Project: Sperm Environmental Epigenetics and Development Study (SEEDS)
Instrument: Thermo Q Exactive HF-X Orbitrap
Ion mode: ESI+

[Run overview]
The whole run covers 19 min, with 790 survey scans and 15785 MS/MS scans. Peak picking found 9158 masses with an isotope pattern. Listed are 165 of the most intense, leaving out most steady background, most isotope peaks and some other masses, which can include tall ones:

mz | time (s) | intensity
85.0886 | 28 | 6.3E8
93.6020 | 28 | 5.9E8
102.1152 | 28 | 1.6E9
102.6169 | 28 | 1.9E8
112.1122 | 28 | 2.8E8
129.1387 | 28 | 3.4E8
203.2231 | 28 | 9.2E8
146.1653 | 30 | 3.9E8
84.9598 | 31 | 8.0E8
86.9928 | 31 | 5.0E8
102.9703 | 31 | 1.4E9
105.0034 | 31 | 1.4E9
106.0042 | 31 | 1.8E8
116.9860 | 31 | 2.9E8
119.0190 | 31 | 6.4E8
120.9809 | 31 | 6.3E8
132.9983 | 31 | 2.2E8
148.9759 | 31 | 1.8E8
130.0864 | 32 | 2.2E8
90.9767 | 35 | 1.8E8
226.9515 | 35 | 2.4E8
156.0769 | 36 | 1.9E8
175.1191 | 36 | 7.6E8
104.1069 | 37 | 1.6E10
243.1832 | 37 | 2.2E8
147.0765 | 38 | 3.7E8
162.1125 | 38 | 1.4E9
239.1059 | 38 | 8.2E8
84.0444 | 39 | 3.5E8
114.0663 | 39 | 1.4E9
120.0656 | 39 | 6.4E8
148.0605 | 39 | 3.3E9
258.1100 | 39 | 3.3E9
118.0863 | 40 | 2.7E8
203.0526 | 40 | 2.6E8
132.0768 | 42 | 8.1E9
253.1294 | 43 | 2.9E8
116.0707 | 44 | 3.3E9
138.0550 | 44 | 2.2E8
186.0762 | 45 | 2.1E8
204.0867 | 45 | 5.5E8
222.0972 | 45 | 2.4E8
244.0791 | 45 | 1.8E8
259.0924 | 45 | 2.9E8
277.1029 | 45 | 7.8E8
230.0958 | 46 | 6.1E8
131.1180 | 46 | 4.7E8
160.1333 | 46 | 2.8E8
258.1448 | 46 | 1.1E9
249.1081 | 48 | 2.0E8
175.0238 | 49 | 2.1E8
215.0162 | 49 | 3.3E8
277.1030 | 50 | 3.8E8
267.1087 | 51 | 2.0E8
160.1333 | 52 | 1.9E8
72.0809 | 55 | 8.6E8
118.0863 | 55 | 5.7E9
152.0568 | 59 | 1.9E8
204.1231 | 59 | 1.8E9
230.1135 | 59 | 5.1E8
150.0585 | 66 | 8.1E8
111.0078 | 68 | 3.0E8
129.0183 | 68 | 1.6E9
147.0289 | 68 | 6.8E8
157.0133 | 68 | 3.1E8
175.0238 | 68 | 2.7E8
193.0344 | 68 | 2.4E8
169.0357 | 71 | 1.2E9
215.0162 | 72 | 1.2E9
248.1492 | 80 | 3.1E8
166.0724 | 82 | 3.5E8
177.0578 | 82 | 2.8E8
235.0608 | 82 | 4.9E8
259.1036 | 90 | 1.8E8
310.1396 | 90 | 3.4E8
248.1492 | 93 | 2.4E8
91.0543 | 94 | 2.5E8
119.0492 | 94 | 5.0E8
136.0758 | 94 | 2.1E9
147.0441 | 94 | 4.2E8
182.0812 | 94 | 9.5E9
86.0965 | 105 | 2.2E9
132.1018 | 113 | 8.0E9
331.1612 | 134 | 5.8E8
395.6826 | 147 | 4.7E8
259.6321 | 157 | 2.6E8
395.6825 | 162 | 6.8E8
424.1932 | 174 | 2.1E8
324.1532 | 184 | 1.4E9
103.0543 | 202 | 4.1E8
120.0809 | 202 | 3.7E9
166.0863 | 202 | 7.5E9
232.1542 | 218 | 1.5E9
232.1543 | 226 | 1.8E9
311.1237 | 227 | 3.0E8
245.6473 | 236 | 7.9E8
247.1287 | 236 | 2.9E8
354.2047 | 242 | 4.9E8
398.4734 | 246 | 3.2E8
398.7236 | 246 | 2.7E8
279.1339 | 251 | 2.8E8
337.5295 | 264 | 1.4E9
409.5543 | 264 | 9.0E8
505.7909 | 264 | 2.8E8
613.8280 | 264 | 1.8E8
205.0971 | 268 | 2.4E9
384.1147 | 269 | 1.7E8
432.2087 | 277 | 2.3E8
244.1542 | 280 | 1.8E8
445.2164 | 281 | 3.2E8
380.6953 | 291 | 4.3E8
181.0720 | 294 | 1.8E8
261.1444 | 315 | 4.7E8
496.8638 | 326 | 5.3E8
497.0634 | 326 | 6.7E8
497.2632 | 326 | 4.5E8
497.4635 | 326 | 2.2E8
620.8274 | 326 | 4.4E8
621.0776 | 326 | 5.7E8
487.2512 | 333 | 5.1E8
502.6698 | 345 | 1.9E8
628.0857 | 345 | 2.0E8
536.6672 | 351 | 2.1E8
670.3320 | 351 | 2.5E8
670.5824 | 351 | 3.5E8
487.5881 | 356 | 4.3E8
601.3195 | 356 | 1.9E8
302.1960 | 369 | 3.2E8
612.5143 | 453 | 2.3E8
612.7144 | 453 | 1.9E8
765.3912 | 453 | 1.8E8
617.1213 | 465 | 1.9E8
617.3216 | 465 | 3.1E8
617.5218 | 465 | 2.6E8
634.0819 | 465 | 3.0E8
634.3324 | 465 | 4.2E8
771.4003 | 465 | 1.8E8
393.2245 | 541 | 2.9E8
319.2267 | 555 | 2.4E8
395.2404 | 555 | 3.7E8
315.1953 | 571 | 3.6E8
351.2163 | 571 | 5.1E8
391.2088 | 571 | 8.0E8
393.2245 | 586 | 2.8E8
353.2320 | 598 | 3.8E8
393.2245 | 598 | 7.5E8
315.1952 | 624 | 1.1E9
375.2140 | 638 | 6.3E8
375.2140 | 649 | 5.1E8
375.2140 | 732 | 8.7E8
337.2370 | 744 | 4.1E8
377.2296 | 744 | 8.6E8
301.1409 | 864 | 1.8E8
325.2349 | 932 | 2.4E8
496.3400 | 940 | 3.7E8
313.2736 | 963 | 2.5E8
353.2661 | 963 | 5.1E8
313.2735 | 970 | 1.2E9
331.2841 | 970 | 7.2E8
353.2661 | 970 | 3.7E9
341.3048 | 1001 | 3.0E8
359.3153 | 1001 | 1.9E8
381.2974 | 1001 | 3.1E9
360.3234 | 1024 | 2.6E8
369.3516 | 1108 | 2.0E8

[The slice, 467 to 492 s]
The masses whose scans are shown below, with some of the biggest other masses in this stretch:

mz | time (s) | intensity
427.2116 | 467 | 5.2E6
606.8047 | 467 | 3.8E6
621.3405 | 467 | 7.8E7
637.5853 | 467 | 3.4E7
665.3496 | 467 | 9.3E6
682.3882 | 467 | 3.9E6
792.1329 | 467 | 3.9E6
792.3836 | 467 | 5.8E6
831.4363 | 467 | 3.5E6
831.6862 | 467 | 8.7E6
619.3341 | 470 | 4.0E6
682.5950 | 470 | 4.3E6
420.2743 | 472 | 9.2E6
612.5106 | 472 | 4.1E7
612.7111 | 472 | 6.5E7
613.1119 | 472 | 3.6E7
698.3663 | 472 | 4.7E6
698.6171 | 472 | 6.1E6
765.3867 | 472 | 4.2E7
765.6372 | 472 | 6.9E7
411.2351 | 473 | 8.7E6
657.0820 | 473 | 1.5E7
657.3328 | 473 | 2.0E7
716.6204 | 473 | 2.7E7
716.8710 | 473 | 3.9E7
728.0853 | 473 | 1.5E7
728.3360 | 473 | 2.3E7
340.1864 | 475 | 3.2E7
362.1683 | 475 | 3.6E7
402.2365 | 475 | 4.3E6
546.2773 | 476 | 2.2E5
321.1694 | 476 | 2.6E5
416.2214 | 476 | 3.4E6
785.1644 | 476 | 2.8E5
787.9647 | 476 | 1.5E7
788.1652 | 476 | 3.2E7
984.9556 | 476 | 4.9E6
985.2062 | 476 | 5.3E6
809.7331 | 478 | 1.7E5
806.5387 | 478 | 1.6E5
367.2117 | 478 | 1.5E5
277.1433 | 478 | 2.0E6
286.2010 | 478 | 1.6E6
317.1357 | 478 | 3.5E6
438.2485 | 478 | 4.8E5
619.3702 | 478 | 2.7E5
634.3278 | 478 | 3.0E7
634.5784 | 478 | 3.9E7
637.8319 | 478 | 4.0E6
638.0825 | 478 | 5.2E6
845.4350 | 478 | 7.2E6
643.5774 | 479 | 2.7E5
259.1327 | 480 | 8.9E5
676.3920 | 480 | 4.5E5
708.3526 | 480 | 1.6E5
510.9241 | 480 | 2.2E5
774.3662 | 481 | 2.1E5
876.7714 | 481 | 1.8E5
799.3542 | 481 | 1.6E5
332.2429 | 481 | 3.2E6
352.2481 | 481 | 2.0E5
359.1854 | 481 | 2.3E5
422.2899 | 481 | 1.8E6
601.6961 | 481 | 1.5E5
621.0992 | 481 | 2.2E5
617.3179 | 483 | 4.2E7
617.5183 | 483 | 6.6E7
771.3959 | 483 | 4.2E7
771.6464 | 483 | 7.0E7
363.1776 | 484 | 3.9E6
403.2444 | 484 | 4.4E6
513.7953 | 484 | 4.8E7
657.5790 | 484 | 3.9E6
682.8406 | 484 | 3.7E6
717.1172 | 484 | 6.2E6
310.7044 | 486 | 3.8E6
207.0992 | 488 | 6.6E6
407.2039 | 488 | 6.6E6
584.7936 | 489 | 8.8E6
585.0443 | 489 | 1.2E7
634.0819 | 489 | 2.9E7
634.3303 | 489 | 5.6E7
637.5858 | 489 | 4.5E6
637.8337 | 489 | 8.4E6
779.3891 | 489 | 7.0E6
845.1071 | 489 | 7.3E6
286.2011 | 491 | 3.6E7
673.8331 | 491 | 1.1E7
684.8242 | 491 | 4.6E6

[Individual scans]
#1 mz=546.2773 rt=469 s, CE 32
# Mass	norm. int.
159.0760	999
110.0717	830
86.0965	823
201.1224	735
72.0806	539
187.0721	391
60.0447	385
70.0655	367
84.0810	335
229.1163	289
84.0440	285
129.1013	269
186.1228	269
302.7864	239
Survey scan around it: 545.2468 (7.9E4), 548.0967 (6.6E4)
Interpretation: Ion C23H40N5O10+, likely [M+H]+ of C23H39N5O10; structure open. A better scan would help confirm this.
Fragment ions: 60.0447: C2H6NO+ | 70.0655: C4H8N+ | 72.0806: C4H10N+ | 84.0440: C4H6NO+ | 84.0810: C5H10N+ | 86.0965: C5H12N+ | 110.0717: C5H8N3+ | 159.0760: C6H11N2O3+ | 187.0721: C7H11N2O4+ | 229.1163: C8H15N5O3+•

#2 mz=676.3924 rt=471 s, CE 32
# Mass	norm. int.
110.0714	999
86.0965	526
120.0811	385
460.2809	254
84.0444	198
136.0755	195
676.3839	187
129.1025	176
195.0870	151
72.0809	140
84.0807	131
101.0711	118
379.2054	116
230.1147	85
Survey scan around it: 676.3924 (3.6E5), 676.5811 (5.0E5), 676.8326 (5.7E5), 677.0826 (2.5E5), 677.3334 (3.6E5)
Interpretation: Fragments with one fitting formula: 136.0755 C8H10NO+, 129.1025 C6H13N2O+, 120.0811 C8H10N+, 110.0714 C5H8N3+, 101.0711 C4H9N2O+, 86.0965 C5H12N+, 84.0807 C5H10N+, 84.0444 C4H6NO+, 72.0809 C4H10N+. Often a marker: 136.0755 (tyrosine immonium), 120.0811 (phenylalanine immonium), 110.0714 (histidine immonium); isomers are possible. The spectrum may be mixed.

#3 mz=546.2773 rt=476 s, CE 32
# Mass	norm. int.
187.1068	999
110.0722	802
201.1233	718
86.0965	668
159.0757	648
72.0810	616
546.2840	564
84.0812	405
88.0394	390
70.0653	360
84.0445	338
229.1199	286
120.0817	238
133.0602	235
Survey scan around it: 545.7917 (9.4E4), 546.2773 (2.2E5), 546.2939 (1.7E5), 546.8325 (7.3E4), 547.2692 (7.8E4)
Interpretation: Fragments with one fitting formula: 88.0394 C3H6NO2+, 86.0965 C5H12N+, 84.0812 C5H10N+, 84.0445 C4H6NO+, 72.0810 C4H10N+, 70.0653 C4H8N+. Often a marker: 86.0965 (leucine or isoleucine immonium), 84.0812 (lysine or pipecolate immonium), 84.0445 (glutamate or glutamine fragment); isomers are possible. The spectrum may be mixed.

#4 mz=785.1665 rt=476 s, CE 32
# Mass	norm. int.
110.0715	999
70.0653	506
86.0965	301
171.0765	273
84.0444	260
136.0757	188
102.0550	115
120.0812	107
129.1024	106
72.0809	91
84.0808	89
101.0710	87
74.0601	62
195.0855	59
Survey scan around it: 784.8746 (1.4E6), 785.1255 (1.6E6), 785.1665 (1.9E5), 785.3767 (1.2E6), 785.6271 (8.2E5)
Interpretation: Fragments with one fitting formula: 171.0765 C7H11N2O3+, 136.0757 C8H10NO+, 129.1024 C6H13N2O+, 120.0812 C8H10N+, 110.0715 C5H8N3+, 102.0550 C4H8NO2+, 101.0710 C4H9N2O+, 86.0965 C5H12N+, 84.0808 C5H10N+, 84.0444 C4H6NO+, 74.0601 C3H8NO+, 72.0809 C4H10N+, 70.0653 C4H8N+. Often a marker: 136.0757 (tyrosine immonium), 110.0715 (histidine immonium), 86.0965 (leucine or isoleucine immonium); isomers are possible. The spectrum may be mixed.

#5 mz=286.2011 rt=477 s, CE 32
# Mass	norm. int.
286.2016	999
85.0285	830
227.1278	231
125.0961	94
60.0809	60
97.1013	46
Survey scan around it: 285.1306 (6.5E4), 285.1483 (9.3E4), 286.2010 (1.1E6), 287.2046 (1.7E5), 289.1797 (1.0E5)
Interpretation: The ion is C15H28NO4+.
Fragment ions: 60.0809: C3H10N+ | 85.0285: C4H5O2+ | 97.1013: C7H13+ | 125.0961: C8H13O+ | 227.1278: C12H19O4+ (C3H9N lost) | 286.2016: C15H28NO4+ precursor

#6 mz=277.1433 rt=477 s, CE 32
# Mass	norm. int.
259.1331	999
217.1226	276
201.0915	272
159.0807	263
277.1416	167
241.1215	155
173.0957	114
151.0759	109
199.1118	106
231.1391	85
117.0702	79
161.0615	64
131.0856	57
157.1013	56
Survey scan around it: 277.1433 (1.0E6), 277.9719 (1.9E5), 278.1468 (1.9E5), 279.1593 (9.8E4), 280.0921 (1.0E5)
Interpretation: The ion is C16H21O4+.
Fragment ions: 117.0702: C9H9+ | 131.0856: C10H11+ | 151.0759: C9H11O2+ | 157.1013: C12H13+ | 159.0807: C11H11O+ | 173.0957: C12H13O+ | 199.1118: C14H15O+ (C2H6O3 lost) | 201.0915: C13H13O2+ (C3H8O2 lost) | 217.1226: C14H17O2+ (C2H4O2 lost) | 231.1391: C15H19O2+ (CH2O2 lost) | 259.1331: C16H19O3+ (H2O lost) | 277.1416: C16H21O4+ precursor

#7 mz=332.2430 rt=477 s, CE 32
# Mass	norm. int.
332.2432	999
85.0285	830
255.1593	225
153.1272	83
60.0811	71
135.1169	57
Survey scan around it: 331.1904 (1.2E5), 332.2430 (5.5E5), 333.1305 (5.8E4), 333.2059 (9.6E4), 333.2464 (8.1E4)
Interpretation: Level 3: CAR 10:0;O | C17H33NO5 | [M+H]+. The places of the oxygens and of any double bond are not determined.
Fragment ions: 60.0811: C3H10N+ | 85.0285: C4H5O2+ | 135.1169: C10H15+ | 153.1272: C10H17O+ | 255.1593: C14H23O4+ | 332.2432: C17H34NO5+ precursor

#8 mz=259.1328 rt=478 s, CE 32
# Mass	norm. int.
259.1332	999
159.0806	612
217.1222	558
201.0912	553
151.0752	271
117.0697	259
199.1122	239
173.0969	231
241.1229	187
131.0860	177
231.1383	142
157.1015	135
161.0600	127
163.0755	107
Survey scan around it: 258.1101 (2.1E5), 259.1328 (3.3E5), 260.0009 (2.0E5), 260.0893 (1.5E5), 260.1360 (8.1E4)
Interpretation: Appears at about the same time as scan 6, which has this ion among its fragments, so it may be a piece broken off in the ion source. Without that clue: The ion is C16H19O3+.
Fragment ions: 117.0697: C9H9+ | 131.0860: C10H11+ | 151.0752: C9H11O2+ | 157.1015: C12H13+ | 159.0806: C11H11O+ | 161.0600: C10H9O2+ (C6H10O lost) | 163.0755: C10H11O2+ (C6H8O lost) | 173.0969: C12H13O+ (C4H6O2 lost) | 199.1122: C14H15O+ (C2H4O2 lost) | 201.0912: C13H13O2+ (C3H6O lost) | 217.1222: C14H17O2+ (C2H2O lost) | 231.1383: C15H19O2+ (CO lost) | 241.1229: C16H17O2+ (H2O lost) | 259.1332: C16H19O3+ precursor

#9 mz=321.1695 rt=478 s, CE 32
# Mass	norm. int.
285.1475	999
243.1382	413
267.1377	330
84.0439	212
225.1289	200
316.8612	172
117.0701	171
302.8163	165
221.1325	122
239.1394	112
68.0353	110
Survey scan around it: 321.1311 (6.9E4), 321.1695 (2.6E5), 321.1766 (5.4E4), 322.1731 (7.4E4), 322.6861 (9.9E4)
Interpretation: The ion is C18H25O5+.

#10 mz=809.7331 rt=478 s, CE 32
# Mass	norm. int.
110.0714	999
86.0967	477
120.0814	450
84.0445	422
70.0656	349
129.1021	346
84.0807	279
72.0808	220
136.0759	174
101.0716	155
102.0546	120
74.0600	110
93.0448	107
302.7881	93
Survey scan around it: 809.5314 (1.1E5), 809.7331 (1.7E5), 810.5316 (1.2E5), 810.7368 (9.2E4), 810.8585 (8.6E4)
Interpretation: Fragments with one fitting formula: 136.0759 C8H10NO+, 129.1021 C6H13N2O+, 120.0814 C8H10N+, 110.0714 C5H8N3+, 102.0546 C4H8NO2+, 93.0448 C5H5N2+, 86.0967 C5H12N+, 84.0807 C5H10N+, 84.0445 C4H6NO+, 74.0600 C3H8NO+, 72.0808 C4H10N+, 70.0656 C4H8N+. Often a marker: 136.0759 (tyrosine immonium), 120.0814 (phenylalanine immonium), 110.0714 (histidine immonium); isomers are possible. The spectrum may be mixed.

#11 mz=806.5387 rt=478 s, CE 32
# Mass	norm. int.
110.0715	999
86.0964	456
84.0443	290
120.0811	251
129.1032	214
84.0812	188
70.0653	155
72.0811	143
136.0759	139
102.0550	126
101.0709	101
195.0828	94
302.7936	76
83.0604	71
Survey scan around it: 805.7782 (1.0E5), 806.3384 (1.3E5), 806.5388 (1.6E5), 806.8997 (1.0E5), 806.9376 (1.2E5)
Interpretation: Fragments with one fitting formula: 136.0759 C8H10NO+, 120.0811 C8H10N+, 110.0715 C5H8N3+, 102.0550 C4H8NO2+, 101.0709 C4H9N2O+, 86.0964 C5H12N+, 84.0812 C5H10N+, 84.0443 C4H6NO+, 83.0604 C4H7N2+, 72.0811 C4H10N+, 70.0653 C4H8N+. Often a marker: 120.0811 (phenylalanine immonium), 110.0715 (histidine immonium), 86.0964 (leucine or isoleucine immonium); isomers are possible. The spectrum may be mixed.

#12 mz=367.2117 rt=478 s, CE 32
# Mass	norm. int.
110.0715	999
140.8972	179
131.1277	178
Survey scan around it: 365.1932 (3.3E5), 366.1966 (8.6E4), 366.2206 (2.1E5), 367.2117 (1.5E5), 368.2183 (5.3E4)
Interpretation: The ion is C20H31O6+. A better scan would help confirm this.

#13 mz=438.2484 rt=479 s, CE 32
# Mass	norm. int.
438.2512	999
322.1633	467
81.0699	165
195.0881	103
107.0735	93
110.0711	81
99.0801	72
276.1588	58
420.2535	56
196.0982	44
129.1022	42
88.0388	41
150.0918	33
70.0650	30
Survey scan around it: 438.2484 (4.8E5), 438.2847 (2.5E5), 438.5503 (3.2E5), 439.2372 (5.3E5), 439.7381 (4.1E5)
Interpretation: Best ion formula, uncertain: C23H36NO7+. A better scan would help confirm this. The spectrum may be mixed.

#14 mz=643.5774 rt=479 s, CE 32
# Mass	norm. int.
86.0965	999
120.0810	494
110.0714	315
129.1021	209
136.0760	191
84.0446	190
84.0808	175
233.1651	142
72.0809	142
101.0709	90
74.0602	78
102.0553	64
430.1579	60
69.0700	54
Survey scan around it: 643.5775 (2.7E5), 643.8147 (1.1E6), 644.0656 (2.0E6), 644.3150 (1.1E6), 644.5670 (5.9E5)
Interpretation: Fragments with one fitting formula: 136.0760 C8H10NO+, 129.1021 C6H13N2O+, 120.0810 C8H10N+, 110.0714 C5H8N3+, 102.0553 C4H8NO2+, 101.0709 C4H9N2O+, 86.0965 C5H12N+, 84.0808 C5H10N+, 84.0446 C4H6NO+, 74.0602 C3H8NO+, 72.0809 C4H10N+, 69.0700 C5H9+. Often a marker: 136.0760 (tyrosine immonium), 120.0810 (phenylalanine immonium), 110.0714 (histidine immonium); isomers are possible. The spectrum may be mixed.

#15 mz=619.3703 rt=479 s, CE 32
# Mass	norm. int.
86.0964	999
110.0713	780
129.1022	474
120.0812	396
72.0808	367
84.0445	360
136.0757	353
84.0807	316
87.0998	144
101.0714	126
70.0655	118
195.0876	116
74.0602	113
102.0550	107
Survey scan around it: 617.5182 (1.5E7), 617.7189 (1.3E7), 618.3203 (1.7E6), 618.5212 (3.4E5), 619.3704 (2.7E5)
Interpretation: Fragments with one fitting formula: 136.0757 C8H10NO+, 129.1022 C6H13N2O+, 120.0812 C8H10N+, 110.0713 C5H8N3+, 102.0550 C4H8NO2+, 101.0714 C4H9N2O+, 86.0964 C5H12N+, 84.0807 C5H10N+, 84.0445 C4H6NO+, 74.0602 C3H8NO+, 72.0808 C4H10N+, 70.0655 C4H8N+. Often a marker: 136.0757 (tyrosine immonium), 120.0812 (phenylalanine immonium), 110.0713 (histidine immonium); isomers are possible. Tentative formulas, best first: C32H51N4O8+, score 0.28. The spectrum may be mixed.

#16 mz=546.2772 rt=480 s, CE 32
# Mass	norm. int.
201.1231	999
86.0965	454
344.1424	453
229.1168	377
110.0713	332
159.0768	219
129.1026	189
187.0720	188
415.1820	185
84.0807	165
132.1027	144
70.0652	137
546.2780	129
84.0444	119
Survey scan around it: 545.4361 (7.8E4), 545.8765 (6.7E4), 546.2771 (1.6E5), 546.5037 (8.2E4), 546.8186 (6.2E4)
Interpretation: Ion C23H40N5O10+, likely [M+H]+ of C23H39N5O10; structure open.
Fragment ions: 70.0652: C4H8N+ | 84.0444: C4H6NO+ | 84.0807: C5H10N+ | 86.0965: C5H12N+ | 110.0713: C5H8N3+ | 129.1026: C6H13N2O+ | 132.1027: C6H14NO2+ | 159.0768: C6H11N2O3+ | 187.0720: C7H11N2O4+ | 201.1231: C9H17N2O3+ | 229.1168: C8H15N5O3+• | 344.1424: C9H22N5O9+ | 415.1820: C17H27N4O8+ | 546.2780: C23H40N5O10+ precursor

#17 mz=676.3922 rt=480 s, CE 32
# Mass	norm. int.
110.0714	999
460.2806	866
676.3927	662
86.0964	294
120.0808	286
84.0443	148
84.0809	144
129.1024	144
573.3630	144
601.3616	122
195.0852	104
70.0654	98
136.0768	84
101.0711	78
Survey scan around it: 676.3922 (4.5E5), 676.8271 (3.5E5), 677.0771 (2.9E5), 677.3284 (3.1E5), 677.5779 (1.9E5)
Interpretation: Fragments with one fitting formula: 129.1024 C6H13N2O+, 120.0808 C8H10N+, 110.0714 C5H8N3+, 101.0711 C4H9N2O+, 86.0964 C5H12N+, 84.0809 C5H10N+, 84.0443 C4H6NO+, 70.0654 C4H8N+. Often a marker: 120.0808 (phenylalanine immonium), 110.0714 (histidine immonium), 86.0964 (leucine or isoleucine immonium); isomers are possible. Tentative formulas, best first: C34H54N5O9+, score 0.11. The spectrum may be mixed.

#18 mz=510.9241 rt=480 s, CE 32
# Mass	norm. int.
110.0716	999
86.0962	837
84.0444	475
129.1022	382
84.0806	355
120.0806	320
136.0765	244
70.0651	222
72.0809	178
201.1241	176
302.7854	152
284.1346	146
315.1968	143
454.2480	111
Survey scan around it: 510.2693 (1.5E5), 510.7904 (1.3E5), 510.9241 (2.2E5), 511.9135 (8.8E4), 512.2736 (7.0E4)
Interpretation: Fragments with one fitting formula: 129.1022 C6H13N2O+, 120.0806 C8H10N+, 110.0716 C5H8N3+, 86.0962 C5H12N+, 84.0806 C5H10N+, 84.0444 C4H6NO+, 72.0809 C4H10N+, 70.0651 C4H8N+. Often a marker: 120.0806 (phenylalanine immonium), 110.0716 (histidine immonium), 86.0962 (leucine or isoleucine immonium); isomers are possible. The spectrum may be mixed.

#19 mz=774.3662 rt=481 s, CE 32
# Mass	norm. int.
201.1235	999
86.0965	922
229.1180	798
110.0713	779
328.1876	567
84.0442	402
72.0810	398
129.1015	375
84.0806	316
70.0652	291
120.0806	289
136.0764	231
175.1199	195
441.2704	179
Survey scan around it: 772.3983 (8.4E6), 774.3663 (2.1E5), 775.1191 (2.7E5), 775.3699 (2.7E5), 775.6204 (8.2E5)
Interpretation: Fragments with one fitting formula: 120.0806 C8H10N+, 110.0713 C5H8N3+, 86.0965 C5H12N+, 84.0806 C5H10N+, 84.0442 C4H6NO+, 72.0810 C4H10N+, 70.0652 C4H8N+. Often a marker: 120.0806 (phenylalanine immonium), 110.0713 (histidine immonium), 86.0965 (leucine or isoleucine immonium); isomers are possible. The spectrum may be mixed.

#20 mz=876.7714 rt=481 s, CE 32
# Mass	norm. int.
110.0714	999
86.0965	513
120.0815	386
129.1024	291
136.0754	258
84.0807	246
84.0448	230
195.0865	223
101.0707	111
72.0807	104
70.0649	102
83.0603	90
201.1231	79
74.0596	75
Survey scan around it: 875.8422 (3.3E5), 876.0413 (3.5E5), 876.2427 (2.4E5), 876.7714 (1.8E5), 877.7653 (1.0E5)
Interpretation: Fragments with one fitting formula: 136.0754 C8H10NO+, 129.1024 C6H13N2O+, 120.0815 C8H10N+, 110.0714 C5H8N3+, 101.0707 C4H9N2O+, 86.0965 C5H12N+, 84.0807 C5H10N+, 84.0448 C4H6NO+, 83.0603 C4H7N2+, 74.0596 C3H8NO+, 72.0807 C4H10N+, 70.0649 C4H8N+. Often a marker: 136.0754 (tyrosine immonium), 120.0815 (phenylalanine immonium), 110.0714 (histidine immonium); isomers are possible. The spectrum may be mixed.

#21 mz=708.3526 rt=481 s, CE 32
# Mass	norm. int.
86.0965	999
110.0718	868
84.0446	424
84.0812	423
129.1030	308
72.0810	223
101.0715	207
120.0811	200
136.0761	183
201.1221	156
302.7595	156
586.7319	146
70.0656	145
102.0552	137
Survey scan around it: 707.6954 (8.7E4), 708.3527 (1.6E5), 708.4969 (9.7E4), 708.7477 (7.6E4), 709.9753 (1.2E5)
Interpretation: Fragments with one fitting formula: 136.0761 C8H10NO+, 120.0811 C8H10N+, 102.0552 C4H8NO2+, 101.0715 C4H9N2O+, 86.0965 C5H12N+, 84.0812 C5H10N+, 84.0446 C4H6NO+, 72.0810 C4H10N+, 70.0656 C4H8N+. Often a marker: 136.0761 (tyrosine immonium), 120.0811 (phenylalanine immonium), 86.0965 (leucine or isoleucine immonium); isomers are possible. The spectrum may be mixed.

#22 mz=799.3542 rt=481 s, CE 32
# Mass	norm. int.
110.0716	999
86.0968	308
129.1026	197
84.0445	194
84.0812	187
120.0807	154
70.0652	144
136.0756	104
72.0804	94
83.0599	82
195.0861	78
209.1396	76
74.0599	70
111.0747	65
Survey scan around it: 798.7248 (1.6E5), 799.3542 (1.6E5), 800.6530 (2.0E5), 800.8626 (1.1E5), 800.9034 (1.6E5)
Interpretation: Fragments with one fitting formula: 136.0756 C8H10NO+, 129.1026 C6H13N2O+, 120.0807 C8H10N+, 110.0716 C5H8N3+, 86.0968 C5H12N+, 84.0812 C5H10N+, 84.0445 C4H6NO+, 83.0599 C4H7N2+, 74.0599 C3H8NO+, 72.0804 C4H10N+, 70.0652 C4H8N+. Often a marker: 120.0807 (phenylalanine immonium), 110.0716 (histidine immonium), 86.0968 (leucine or isoleucine immonium); isomers are possible. The spectrum may be mixed.

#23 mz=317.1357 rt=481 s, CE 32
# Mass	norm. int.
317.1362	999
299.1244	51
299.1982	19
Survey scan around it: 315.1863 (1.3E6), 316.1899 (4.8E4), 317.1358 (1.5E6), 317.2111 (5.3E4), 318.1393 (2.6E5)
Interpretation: Best ion formula, uncertain: C16H22NaO5+.

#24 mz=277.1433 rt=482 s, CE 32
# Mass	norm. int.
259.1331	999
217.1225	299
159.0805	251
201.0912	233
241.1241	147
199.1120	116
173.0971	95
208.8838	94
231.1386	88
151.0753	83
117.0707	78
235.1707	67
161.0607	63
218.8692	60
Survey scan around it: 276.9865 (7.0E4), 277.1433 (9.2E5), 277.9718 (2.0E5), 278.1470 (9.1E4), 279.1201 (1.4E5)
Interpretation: The ion is C16H21O4+.
Fragment ions: 117.0707: C9H9+ | 151.0753: C9H11O2+ | 159.0805: C11H11O+ | 161.0607: C10H9O2+ | 173.0971: C12H13O+ | 199.1120: C14H15O+ (C2H6O3 lost) | 201.0912: C13H13O2+ (C3H8O2 lost) | 217.1225: C14H17O2+ (C2H4O2 lost) | 231.1386: C15H19O2+ (CH2O2 lost) | 259.1331: C16H19O3+ (H2O lost)

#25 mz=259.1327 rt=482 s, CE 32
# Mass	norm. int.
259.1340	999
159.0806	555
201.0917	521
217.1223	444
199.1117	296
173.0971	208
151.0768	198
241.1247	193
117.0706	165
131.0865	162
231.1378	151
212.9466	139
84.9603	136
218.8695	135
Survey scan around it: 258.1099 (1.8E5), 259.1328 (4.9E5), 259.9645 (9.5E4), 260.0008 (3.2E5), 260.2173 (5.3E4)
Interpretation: Appears at about the same time as scan 6, which has this ion among its fragments, so it may be a piece formed before the scan. From this scan alone: The ion is C16H19O3+.
Fragment ions: 117.0706: C9H9+ | 131.0865: C10H11+ | 159.0806: C11H11O+ | 173.0971: C12H13O+ (C4H6O2 lost) | 199.1117: C14H15O+ (C2H4O2 lost) | 201.0917: C13H13O2+ (C3H6O lost) | 217.1223: C14H17O2+ (C2H2O lost) | 231.1378: C15H19O2+ (CO lost) | 259.1340: C16H19O3+ precursor

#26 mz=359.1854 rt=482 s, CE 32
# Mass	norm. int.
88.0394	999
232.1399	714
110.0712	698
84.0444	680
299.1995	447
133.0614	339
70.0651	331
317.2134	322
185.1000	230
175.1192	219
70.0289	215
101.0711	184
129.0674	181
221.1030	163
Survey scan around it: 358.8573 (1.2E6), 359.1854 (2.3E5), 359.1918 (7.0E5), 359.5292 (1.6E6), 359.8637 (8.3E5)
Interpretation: Fragments with one fitting formula: 110.0712 C5H8N3+, 101.0711 C4H9N2O+, 88.0394 C3H6NO2+, 84.0444 C4H6NO+, 70.0651 C4H8N+, 70.0289 C3H4NO+. Often a marker: 110.0712 (histidine immonium), 84.0444 (glutamate or glutamine fragment), 70.0651 (proline immonium); isomers are possible. The spectrum may be mixed.

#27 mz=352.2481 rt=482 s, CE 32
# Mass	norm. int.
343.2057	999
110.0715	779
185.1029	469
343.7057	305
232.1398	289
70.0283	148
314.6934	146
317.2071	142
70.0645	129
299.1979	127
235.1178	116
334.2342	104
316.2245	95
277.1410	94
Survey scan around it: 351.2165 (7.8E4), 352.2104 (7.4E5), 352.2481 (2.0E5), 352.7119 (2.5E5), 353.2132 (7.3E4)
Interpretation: Best ion formula, uncertain: C20H34NO4+. The spectrum may be mixed.

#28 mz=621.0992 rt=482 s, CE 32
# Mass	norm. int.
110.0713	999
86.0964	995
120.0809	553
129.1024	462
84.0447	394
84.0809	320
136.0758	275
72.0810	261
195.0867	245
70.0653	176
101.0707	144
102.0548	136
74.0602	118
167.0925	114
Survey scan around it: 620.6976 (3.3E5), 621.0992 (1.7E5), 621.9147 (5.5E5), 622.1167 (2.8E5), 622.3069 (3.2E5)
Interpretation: Fragments with one fitting formula: 136.0758 C8H10NO+, 129.1024 C6H13N2O+, 120.0809 C8H10N+, 110.0713 C5H8N3+, 102.0548 C4H8NO2+, 101.0707 C4H9N2O+, 86.0964 C5H12N+, 84.0809 C5H10N+, 84.0447 C4H6NO+, 74.0602 C3H8NO+, 72.0810 C4H10N+, 70.0653 C4H8N+. Often a marker: 136.0758 (tyrosine immonium), 120.0809 (phenylalanine immonium), 110.0713 (histidine immonium); isomers are possible. The spectrum may be mixed.

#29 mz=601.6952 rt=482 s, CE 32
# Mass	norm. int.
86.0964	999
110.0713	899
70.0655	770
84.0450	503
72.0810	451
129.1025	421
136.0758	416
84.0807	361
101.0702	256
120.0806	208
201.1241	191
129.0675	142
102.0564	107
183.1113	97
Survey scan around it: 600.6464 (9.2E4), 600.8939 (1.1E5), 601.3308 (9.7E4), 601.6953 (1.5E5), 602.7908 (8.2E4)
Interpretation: Fragments with one fitting formula: 136.0758 C8H10NO+, 129.1025 C6H13N2O+, 120.0806 C8H10N+, 110.0713 C5H8N3+, 86.0964 C5H12N+, 84.0807 C5H10N+, 84.0450 C4H6NO+, 72.0810 C4H10N+, 70.0655 C4H8N+. Often a marker: 136.0758 (tyrosine immonium), 120.0806 (phenylalanine immonium), 110.0713 (histidine immonium); isomers are possible. The spectrum may be mixed.

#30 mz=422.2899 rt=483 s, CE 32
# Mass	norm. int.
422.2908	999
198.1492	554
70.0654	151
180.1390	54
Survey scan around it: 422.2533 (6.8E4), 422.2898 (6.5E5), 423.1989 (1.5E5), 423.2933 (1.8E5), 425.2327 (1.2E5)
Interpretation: Best ion formula, uncertain: C24H40NO5+.
Fragment ions: 70.0654: C4H8N+ | 180.1390: C11H18NO+ | 198.1492: C11H20NO2+ | 422.2908: C24H40NO5+ precursor

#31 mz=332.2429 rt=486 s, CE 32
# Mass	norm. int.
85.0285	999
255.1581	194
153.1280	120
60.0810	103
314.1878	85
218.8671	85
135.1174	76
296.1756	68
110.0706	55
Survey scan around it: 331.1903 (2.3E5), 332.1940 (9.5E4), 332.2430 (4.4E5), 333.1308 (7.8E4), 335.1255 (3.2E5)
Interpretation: acylcarnitine; CAR 10:0;O; C17H33NO5; [M+H]+. The places of the oxygens and of any double bond are not determined.
Fragment ions: 60.0810: C3H10N+ | 85.0285: C4H5O2+ | 135.1174: C10H15+ | 153.1280: C10H17O+

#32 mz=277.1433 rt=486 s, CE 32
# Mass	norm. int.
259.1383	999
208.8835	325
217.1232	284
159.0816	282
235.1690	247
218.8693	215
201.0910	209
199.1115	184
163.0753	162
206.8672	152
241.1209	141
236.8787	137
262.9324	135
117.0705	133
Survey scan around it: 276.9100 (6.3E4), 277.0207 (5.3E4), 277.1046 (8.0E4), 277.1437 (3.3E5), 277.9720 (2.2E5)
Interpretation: Best ion formula, uncertain: C16H21O4+. This ion alone may not settle the call. Much of the strong signal is not assigned to this ion.

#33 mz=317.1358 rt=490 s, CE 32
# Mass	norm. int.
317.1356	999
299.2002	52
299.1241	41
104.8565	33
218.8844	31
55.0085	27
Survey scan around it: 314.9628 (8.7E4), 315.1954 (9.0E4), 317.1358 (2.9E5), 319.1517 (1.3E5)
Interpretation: The ion is C16H22NaO5+. A better scan would help confirm this.

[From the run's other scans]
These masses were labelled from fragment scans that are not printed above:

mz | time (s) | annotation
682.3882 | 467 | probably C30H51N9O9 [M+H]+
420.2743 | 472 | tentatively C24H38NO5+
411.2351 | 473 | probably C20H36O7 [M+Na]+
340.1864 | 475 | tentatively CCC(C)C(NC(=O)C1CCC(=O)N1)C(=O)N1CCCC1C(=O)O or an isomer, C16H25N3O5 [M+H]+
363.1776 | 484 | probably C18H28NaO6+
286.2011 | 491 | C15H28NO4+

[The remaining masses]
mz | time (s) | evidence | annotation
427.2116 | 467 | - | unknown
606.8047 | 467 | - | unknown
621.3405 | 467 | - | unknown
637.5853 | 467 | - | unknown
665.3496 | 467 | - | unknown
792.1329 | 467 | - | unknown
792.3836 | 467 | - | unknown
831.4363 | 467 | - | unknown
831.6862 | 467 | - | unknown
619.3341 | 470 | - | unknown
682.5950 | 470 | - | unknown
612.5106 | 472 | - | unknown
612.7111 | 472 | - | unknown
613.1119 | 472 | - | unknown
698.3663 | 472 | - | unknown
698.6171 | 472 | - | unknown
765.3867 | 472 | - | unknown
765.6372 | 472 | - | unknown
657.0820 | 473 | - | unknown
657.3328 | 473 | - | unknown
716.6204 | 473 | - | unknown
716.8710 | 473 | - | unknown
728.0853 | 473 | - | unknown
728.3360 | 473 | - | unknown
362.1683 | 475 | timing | probably [M+Na]+ of the molecule that gives 340.1864 (tentatively CCC(C)C(NC(=O)C1CCC(=O)N1)C(=O)N1CCCC1C(=O)O or an isomer)
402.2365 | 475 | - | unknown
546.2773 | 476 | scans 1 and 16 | probably C23H39N5O10 [M+H]+
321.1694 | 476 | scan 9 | probably C18H25O5+
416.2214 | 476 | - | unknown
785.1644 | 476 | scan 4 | unknown
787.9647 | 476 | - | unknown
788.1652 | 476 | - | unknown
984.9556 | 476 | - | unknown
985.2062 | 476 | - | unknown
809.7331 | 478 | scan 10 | unknown
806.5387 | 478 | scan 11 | unknown
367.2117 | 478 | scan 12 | probably C20H31O6+
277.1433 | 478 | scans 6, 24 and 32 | C16H21O4+
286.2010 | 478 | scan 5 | C15H28NO4+
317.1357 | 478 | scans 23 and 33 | tentatively C16H22NaO5+
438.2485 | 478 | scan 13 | tentatively C23H36NO7+ (the spectrum may be mixed)
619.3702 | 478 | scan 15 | unknown
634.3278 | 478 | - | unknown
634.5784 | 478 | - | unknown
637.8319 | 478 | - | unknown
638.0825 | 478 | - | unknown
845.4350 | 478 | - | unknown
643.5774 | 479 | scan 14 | unknown
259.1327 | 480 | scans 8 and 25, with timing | C16H19O3+, probably an in-source fragment of the molecule that gives 277.1433 (C16H21O4+)
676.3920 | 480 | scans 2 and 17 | unknown
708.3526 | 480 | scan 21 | unknown
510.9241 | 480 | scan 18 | unknown
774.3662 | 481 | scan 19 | unknown
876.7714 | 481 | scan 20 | unknown
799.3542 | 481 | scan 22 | unknown
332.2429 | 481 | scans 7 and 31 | CAR 10:0;O, C17H33NO5 [M+H]+
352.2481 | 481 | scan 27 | tentatively C20H34NO4+ (the spectrum may be mixed)
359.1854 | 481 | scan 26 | unknown
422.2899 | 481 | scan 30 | tentatively C24H40NO5+
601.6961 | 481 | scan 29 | unknown
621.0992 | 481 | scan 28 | unknown
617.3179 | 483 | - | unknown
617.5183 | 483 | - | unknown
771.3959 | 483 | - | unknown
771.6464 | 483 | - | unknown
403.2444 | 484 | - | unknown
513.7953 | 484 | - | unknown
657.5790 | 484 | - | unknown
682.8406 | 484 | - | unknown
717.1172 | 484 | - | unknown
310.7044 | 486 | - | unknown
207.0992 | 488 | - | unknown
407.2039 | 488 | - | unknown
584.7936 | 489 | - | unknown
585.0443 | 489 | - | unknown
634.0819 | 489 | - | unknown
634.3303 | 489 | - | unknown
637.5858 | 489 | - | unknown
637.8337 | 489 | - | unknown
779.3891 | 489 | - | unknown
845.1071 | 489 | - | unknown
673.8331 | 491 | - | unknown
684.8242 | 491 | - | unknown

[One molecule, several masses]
- At 475 s, 2 masses probably come from one molecule, tentatively CCC(C)C(NC(=O)C1CCC(=O)N1)C(=O)N1CCCC1C(=O)O or an isomer (C16H25N3O5): 340.1864 [M+H]+ and 362.1683 [M+Na]+.